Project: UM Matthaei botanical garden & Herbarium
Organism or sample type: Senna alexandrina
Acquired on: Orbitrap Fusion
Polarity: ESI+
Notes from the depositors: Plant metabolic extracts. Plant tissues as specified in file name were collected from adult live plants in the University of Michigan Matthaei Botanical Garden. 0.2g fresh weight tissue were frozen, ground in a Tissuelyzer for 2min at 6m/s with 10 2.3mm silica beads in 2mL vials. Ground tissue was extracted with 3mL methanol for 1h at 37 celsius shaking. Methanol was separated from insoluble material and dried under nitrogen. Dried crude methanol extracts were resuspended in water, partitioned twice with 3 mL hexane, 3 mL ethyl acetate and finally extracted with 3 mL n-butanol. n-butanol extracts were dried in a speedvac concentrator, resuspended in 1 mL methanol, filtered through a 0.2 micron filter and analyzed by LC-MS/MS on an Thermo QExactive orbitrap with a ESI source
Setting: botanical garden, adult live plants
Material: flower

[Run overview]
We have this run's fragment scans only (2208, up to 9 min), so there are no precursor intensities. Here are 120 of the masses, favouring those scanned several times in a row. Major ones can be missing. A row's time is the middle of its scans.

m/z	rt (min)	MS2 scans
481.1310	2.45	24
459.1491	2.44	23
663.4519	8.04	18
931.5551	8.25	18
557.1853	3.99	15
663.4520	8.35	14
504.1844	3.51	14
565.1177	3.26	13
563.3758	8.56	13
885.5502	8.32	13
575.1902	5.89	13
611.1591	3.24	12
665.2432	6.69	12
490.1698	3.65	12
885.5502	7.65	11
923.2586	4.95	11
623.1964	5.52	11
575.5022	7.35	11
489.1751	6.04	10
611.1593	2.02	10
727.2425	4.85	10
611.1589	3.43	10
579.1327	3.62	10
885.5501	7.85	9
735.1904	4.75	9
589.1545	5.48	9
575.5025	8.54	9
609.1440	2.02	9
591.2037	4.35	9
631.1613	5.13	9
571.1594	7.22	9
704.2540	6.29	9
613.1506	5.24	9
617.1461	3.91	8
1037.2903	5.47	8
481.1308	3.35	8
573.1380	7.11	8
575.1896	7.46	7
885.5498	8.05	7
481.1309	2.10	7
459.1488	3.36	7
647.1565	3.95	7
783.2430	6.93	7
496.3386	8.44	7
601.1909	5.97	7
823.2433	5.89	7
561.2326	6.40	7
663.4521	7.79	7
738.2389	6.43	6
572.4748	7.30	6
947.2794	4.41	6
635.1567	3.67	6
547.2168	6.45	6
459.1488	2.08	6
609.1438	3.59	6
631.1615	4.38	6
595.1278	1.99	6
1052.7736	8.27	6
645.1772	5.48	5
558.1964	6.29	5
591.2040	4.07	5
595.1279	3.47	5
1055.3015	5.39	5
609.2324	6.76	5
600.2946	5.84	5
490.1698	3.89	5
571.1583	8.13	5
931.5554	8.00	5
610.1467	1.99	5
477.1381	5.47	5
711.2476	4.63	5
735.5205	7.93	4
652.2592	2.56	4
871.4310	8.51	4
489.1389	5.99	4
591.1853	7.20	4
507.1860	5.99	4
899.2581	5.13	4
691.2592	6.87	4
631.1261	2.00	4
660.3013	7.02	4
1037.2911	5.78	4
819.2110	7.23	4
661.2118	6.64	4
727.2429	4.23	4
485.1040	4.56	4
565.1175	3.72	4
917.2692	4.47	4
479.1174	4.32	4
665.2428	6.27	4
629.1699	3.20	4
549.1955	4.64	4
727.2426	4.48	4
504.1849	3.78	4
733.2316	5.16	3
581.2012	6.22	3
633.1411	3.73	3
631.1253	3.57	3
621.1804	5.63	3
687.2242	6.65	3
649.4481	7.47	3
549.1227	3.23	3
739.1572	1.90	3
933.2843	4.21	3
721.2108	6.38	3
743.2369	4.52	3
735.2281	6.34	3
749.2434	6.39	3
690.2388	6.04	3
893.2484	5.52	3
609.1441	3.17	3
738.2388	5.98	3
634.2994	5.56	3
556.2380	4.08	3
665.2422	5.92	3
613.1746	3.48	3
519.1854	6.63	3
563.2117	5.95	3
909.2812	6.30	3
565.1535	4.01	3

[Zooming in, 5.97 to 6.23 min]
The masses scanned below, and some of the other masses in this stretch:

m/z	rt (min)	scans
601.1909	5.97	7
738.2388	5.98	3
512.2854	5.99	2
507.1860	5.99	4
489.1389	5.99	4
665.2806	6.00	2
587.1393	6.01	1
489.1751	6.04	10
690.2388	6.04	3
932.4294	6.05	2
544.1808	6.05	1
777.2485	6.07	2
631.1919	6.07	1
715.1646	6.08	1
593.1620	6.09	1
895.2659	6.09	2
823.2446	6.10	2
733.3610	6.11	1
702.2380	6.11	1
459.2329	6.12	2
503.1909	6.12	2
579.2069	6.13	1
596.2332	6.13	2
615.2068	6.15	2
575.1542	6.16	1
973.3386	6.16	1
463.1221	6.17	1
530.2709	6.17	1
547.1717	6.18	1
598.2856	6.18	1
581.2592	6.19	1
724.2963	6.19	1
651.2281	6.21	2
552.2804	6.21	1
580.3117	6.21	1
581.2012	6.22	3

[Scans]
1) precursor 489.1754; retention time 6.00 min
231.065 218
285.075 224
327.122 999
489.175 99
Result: Ion formula probably C25H29O10+.
Annotated peaks:
231.065 = C13H11O4+
285.075 = C16H13O5+
327.122 = C19H19O5+
489.175 = C25H29O10+ precursor

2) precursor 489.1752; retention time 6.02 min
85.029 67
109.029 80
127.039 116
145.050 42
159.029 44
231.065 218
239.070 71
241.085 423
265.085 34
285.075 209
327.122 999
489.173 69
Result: Ion formula probably C25H29O10+.
Annotated peaks:
85.029 = C4H5O2+
109.029 = C6H5O2+
127.039 = C6H7O3+
145.050 = C6H9O4+
159.029 = C6H7O5+
231.065 = C13H11O4+
239.070 = C15H11O3+
241.085 = C15H13O3+
285.075 = C16H13O5+
327.122 = C19H19O5+
489.173 = C25H29O10+ precursor

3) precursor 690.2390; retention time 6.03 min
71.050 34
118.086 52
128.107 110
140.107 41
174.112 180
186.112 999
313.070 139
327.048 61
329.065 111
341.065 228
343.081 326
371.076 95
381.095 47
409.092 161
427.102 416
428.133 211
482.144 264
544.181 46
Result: Formula candidates: C33H40NO15+ 0.56; C31H41NNaO15+ 0.09. Under C33H40NO15+: assigned ions: 544.181 C27H30NO11+, 482.144 C25H24NO9+, 428.133 C22H22NO8+, 427.102 C22H19O9+, 409.092 C22H17O8+, 371.076 C19H15O8+, 343.081 C18H15O7+, 341.065 C18H13O7+, 329.065 C17H13O7+, 313.070 C17H13O6+, 186.112 C9H16NO3+, 174.112 C8H16NO3+.

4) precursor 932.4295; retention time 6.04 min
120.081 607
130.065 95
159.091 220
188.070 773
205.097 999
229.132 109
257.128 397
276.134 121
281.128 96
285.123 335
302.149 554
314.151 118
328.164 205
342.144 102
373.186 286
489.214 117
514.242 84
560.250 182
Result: Low-mass fragments fit 159.091 C10H11N2+, 130.065 C9H8N+, 120.081 C8H10N+. Possible markers: 159.091 (tryptophan immonium), 120.081 (phenylalanine immonium).

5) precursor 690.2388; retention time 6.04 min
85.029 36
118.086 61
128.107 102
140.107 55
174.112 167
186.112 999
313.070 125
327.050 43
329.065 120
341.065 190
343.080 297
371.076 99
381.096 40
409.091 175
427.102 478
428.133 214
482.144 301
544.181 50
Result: Formula candidates: C33H40NO15+ 0.68. Under C33H40NO15+: fragment formulas: 544.181 C27H30NO11+, 482.144 C25H24NO9+, 428.133 C22H22NO8+, 427.102 C22H19O9+, 409.091 C22H17O8+, 381.096 C21H17O7+, 371.076 C19H15O8+, 343.080 C18H15O7+, 341.065 C18H13O7+, 329.065 C17H13O7+, 327.050 C17H11O7+, 313.070 C17H13O6+, 186.112 C9H16NO3+, 174.112 C8H16NO3+.

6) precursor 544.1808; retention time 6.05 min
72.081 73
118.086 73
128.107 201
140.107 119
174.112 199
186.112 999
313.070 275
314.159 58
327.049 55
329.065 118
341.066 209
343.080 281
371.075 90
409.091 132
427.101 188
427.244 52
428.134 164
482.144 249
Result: C27H30NO11+; most likely C27H29NO11 as [M+H]+. No structure assigned.
Annotated peaks:
72.081 = C4H10N+
118.086 = C5H12NO2+
128.107 = C7H14NO+
140.107 = C8H14NO+
174.112 = C8H16NO3+
186.112 = C9H16NO3+
313.070 = C17H13O6+
314.159 = C15H24NO6+
327.049 = C17H11O7+
329.065 = C17H13O7+
341.066 = C18H13O7+
343.080 = C18H15O7+
371.075 = C19H15O8+
409.091 = C22H17O8+
427.101 = C22H19O9+
428.134 = C22H22NO8+
482.144 = C25H24NO9+

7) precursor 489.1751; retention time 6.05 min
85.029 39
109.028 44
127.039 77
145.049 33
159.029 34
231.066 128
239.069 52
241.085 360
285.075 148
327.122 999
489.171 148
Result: Ion formula probably C25H29O10+.
Annotated peaks:
109.028 = C6H5O2+
127.039 = C6H7O3+
231.066 = C13H11O4+
239.069 = C15H11O3+
241.085 = C15H13O3+
285.075 = C16H13O5+
327.122 = C19H19O5+
489.171 = C25H29O10+ precursor

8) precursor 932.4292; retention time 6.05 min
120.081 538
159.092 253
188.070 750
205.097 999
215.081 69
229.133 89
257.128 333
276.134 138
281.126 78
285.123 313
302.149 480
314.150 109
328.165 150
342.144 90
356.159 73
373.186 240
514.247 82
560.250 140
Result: Low-mass fragments fit 159.092 C10H11N2+, 120.081 C8H10N+. Possible markers: 159.092 (tryptophan immonium), 120.081 (phenylalanine immonium).

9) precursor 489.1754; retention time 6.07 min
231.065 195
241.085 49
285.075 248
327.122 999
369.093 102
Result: Ion formula probably C25H29O10+.
Annotated peaks:
231.065 = C13H11O4+
241.085 = C15H13O3+
285.075 = C16H13O5+
327.122 = C19H19O5+

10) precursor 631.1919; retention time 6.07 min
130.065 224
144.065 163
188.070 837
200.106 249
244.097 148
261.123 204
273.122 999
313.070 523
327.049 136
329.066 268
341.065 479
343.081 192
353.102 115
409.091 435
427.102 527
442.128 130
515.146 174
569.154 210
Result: Ion formula probably C33H31N2O11+.
Annotated peaks:
130.065 = C9H8N+
144.065 = C6H10NO3+
188.070 = C11H10NO2+
200.106 = C13H14NO+
244.097 = C14H14NO3+
261.123 = C14H17N2O3+
273.122 = C15H17N2O3+
313.070 = C17H13O6+
327.049 = C17H11O7+
329.066 = C17H13O7+
341.065 = C18H13O7+
343.081 = C18H15O7+
353.102 = C20H17O6+
409.091 = C22H17O8+
427.102 = C22H19O9+
442.128 = C26H20NO6+
515.146 = C28H23N2O8+
569.154 = C31H25N2O9+

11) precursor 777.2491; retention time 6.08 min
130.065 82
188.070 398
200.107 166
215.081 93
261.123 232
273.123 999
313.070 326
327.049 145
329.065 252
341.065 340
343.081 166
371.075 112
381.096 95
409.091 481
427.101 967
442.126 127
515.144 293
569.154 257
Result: Low-mass fragments fit 130.065 C9H8N+.

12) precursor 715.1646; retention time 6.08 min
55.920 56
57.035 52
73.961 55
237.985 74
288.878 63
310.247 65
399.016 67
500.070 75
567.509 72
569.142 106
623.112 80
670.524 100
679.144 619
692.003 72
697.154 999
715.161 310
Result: Mass differences fit H2O to 697.154, 2 H2O to 679.144.

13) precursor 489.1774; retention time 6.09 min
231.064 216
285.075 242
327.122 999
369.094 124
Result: Ion formula probably C25H29O10+.
Annotated peaks:
231.064 = C13H11O4+
285.075 = C16H13O5+
327.122 = C19H19O5+

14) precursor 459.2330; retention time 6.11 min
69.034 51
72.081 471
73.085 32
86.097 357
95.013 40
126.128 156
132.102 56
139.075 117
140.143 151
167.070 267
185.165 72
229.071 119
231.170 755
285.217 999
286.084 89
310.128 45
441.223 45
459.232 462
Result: Formula candidates: C21H35N2O9+ 0.62. Top candidate: [M+H]+ of C21H34N2O9. Under C21H35N2O9+: assigned ions: 441.223 C21H33N2O8+, 310.128 C15H20NO6+, 285.217 C15H29N2O3+, 231.170 C11H23N2O3+, 229.071 C10H13O6+, 185.165 C10H21N2O+, 167.070 C9H11O3+, 140.143 C9H18N+, 139.075 C8H11O2+, 132.102 C6H14NO2+, 126.128 C8H16N+, 95.013 C5H3O2+, 86.097 C5H12N+, 72.081 C4H10N+, 69.034 C4H5O+.

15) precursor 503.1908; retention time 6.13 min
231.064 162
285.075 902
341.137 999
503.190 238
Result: Composition C26H31O10+; not identified further.
Annotated peaks:
231.064 = C13H11O4+
285.075 = C16H13O5+
341.137 = C20H21O5+
503.190 = C26H31O10+ precursor

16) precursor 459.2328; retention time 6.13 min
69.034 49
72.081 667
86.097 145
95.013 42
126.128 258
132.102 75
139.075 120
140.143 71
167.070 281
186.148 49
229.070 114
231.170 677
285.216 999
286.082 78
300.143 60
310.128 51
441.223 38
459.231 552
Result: Formula candidates: C21H35N2O9+ 0.59. Top candidate: [M+H]+ of C21H34N2O9. Under C21H35N2O9+: fragment formulas: 310.128 C15H20NO6+, 300.143 C14H22NO6+, 285.216 C15H29N2O3+, 231.170 C11H23N2O3+, 229.070 C10H13O6+, 186.148 C10H20NO2+, 167.070 C9H11O3+, 140.143 C9H18N+, 139.075 C8H11O2+, 132.102 C6H14NO2+, 126.128 C8H16N+, 95.013 C5H3O2+, 86.097 C5H12N+, 72.081 C4H10N+, 69.034 C4H5O+.

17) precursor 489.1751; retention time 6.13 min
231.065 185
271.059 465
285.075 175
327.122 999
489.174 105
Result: Ion formula probably C25H29O10+.
Annotated peaks:
231.065 = C13H11O4+
271.059 = C15H11O5+
285.075 = C16H13O5+
327.122 = C19H19O5+
489.174 = C25H29O10+ precursor

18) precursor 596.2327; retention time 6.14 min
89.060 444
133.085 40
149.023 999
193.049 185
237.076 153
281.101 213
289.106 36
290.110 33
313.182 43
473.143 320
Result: C28H38NO13+; most likely C28H34O13 as [M+NH4]+. No structure assigned.
Annotated peaks:
89.060 = C4H9O2+
133.085 = C6H13O3+
149.023 = C8H5O3+
193.049 = C10H9O4+
237.076 = C12H13O5+
281.101 = C14H17O6+
313.182 = C20H25O3+
Structure candidates for C28H34O13 [M+NH4]+, most likely first:
O=C(OCCOCCO)c1ccccc1C(=O)OCCOCCOC(=O)c1ccccc1C(=O)OCCOCCO (27%)
other (73%)

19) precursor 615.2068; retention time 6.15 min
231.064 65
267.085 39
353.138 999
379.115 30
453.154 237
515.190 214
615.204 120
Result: C31H35O13+; most likely C31H34O13 as [M+H]+. No structure assigned. Likely class: Isoflavonoids.
Annotated peaks:
231.064 = C13H11O4+
353.138 = C21H21O5+
453.154 = C25H25O8+
515.190 = C27H31O10+
615.204 = C31H35O13+ precursor

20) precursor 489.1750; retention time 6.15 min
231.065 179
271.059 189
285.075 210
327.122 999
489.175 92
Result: Ion formula probably C25H29O10+.
Annotated peaks:
231.065 = C13H11O4+
285.075 = C16H13O5+
327.122 = C19H19O5+
489.175 = C25H29O10+ precursor

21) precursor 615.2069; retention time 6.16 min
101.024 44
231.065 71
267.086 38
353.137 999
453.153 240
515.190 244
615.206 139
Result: C31H35O13+; most likely C31H34O13 as [M+H]+. No structure assigned.
Annotated peaks:
101.024 = C4H5O3+
231.065 = C13H11O4+
353.137 = C21H21O5+
453.153 = C25H25O8+
515.190 = C27H31O10+
615.206 = C31H35O13+ precursor

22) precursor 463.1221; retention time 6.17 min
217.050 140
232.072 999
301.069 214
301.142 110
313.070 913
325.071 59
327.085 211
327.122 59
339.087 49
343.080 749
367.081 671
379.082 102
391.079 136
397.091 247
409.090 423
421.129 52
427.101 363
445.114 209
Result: Composition C22H23O11+; not identified further. Likely class: Flavonoids.
Annotated peaks:
217.050 = C12H9O4+
232.072 = C13H12O4+•
301.142 = C18H21O4+
313.070 = C17H13O6+
325.071 = C18H13O6+
327.085 = C18H15O6+
327.122 = C19H19O5+
339.087 = C19H15O6+
343.080 = C18H15O7+
367.081 = C20H15O7+
379.082 = C21H15O7+
397.091 = C21H17O8+
409.090 = C22H17O8+
427.101 = C22H19O9+
445.114 = C22H21O10+

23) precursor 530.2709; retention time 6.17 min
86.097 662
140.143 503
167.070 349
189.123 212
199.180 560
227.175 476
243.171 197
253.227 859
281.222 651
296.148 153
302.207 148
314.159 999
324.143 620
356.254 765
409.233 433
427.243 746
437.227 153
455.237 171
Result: Formula candidates: C24H40N3O10+ 0.16. Low-mass fragments fit 140.143 C9H18N+, 86.097 C5H12N+. Possible markers: 86.097 (leucine or isoleucine immonium).

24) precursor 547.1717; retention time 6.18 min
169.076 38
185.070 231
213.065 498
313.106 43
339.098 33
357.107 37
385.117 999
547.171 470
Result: Formula candidates: C29H27N2O9+ 0.12.

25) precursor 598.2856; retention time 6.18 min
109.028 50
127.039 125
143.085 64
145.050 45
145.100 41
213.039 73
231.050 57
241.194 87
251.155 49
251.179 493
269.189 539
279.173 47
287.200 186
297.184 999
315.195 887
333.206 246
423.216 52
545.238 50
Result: C29H44NO12+; most likely C29H40O12 as [M+NH4]+. No structure assigned.
Annotated peaks:
109.028 = C6H5O2+
127.039 = C6H7O3+
143.085 = C11H11+
145.050 = C6H9O4+
213.039 = C9H9O6+
231.050 = C9H11O7+
251.179 = C19H23+
269.189 = C19H25O+
287.200 = C19H27O2+
297.184 = C20H25O2+
315.195 = C20H27O3+
333.206 = C20H29O4+
423.216 = C26H31O5+
545.238 = C29H37O10+

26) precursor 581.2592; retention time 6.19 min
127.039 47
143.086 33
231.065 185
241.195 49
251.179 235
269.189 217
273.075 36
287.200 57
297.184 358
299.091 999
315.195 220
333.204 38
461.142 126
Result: Elutes with scan 25, and together they fit one molecule, C29H40O12, as [M+NH4]+ there and [M+H]+ here. The ion is then C29H41O12+.
Annotated peaks:
127.039 = C6H7O3+
231.065 = C13H11O4+
241.195 = C18H25+
251.179 = C19H23+
269.189 = C19H25O+
287.200 = C19H27O2+
297.184 = C20H25O2+
299.091 = C17H15O5+
315.195 = C20H27O3+

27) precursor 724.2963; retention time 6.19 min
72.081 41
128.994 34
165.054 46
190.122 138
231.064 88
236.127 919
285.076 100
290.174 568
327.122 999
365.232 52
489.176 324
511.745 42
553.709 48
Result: Formula candidates: C38H46NO13+ 0.44.

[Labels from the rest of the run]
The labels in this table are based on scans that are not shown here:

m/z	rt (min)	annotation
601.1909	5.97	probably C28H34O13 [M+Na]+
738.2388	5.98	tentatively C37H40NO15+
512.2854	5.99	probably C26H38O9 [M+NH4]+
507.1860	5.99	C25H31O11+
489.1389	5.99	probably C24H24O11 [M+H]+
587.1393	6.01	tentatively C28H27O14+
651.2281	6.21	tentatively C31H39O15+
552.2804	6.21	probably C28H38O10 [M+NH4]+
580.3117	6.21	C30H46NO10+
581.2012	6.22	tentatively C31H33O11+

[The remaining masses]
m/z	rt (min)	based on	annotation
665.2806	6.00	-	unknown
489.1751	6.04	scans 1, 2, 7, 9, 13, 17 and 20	tentatively C25H29O10+
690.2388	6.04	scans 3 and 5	unknown
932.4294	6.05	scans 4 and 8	unknown
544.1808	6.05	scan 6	probably C27H29NO11 [M+H]+
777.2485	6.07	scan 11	unknown
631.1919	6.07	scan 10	tentatively C33H31N2O11+
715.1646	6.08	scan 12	unknown
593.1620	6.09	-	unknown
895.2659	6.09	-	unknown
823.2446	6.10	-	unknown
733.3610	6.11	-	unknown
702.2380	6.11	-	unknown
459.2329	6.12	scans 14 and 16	unknown
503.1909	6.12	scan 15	C26H31O10+
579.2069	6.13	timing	probably [M+H]+ of the molecule that gives 596.2332 (C28H34O13)
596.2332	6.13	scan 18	probably C28H34O13 [M+NH4]+
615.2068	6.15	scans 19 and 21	probably C31H34O13 [M+H]+
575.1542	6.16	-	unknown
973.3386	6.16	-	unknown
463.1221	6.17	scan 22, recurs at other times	C22H23O11+ (perhaps background, or a peak's tail)
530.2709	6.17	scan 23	unknown
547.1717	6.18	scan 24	unknown
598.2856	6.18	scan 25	probably C29H40O12 [M+NH4]+
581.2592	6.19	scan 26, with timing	probably [M+H]+ of the molecule that gives 598.2856 (C29H40O12)
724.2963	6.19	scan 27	unknown

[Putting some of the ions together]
- At 6.13 min, 2 masses probably come from one molecule, C28H34O13: 596.2332 [M+NH4]+ and 579.2069 [M+H]+.
- At 6.18 min, 2 masses probably come from one molecule, C29H40O12: 598.2856 [M+NH4]+ and 581.2592 [M+H]+.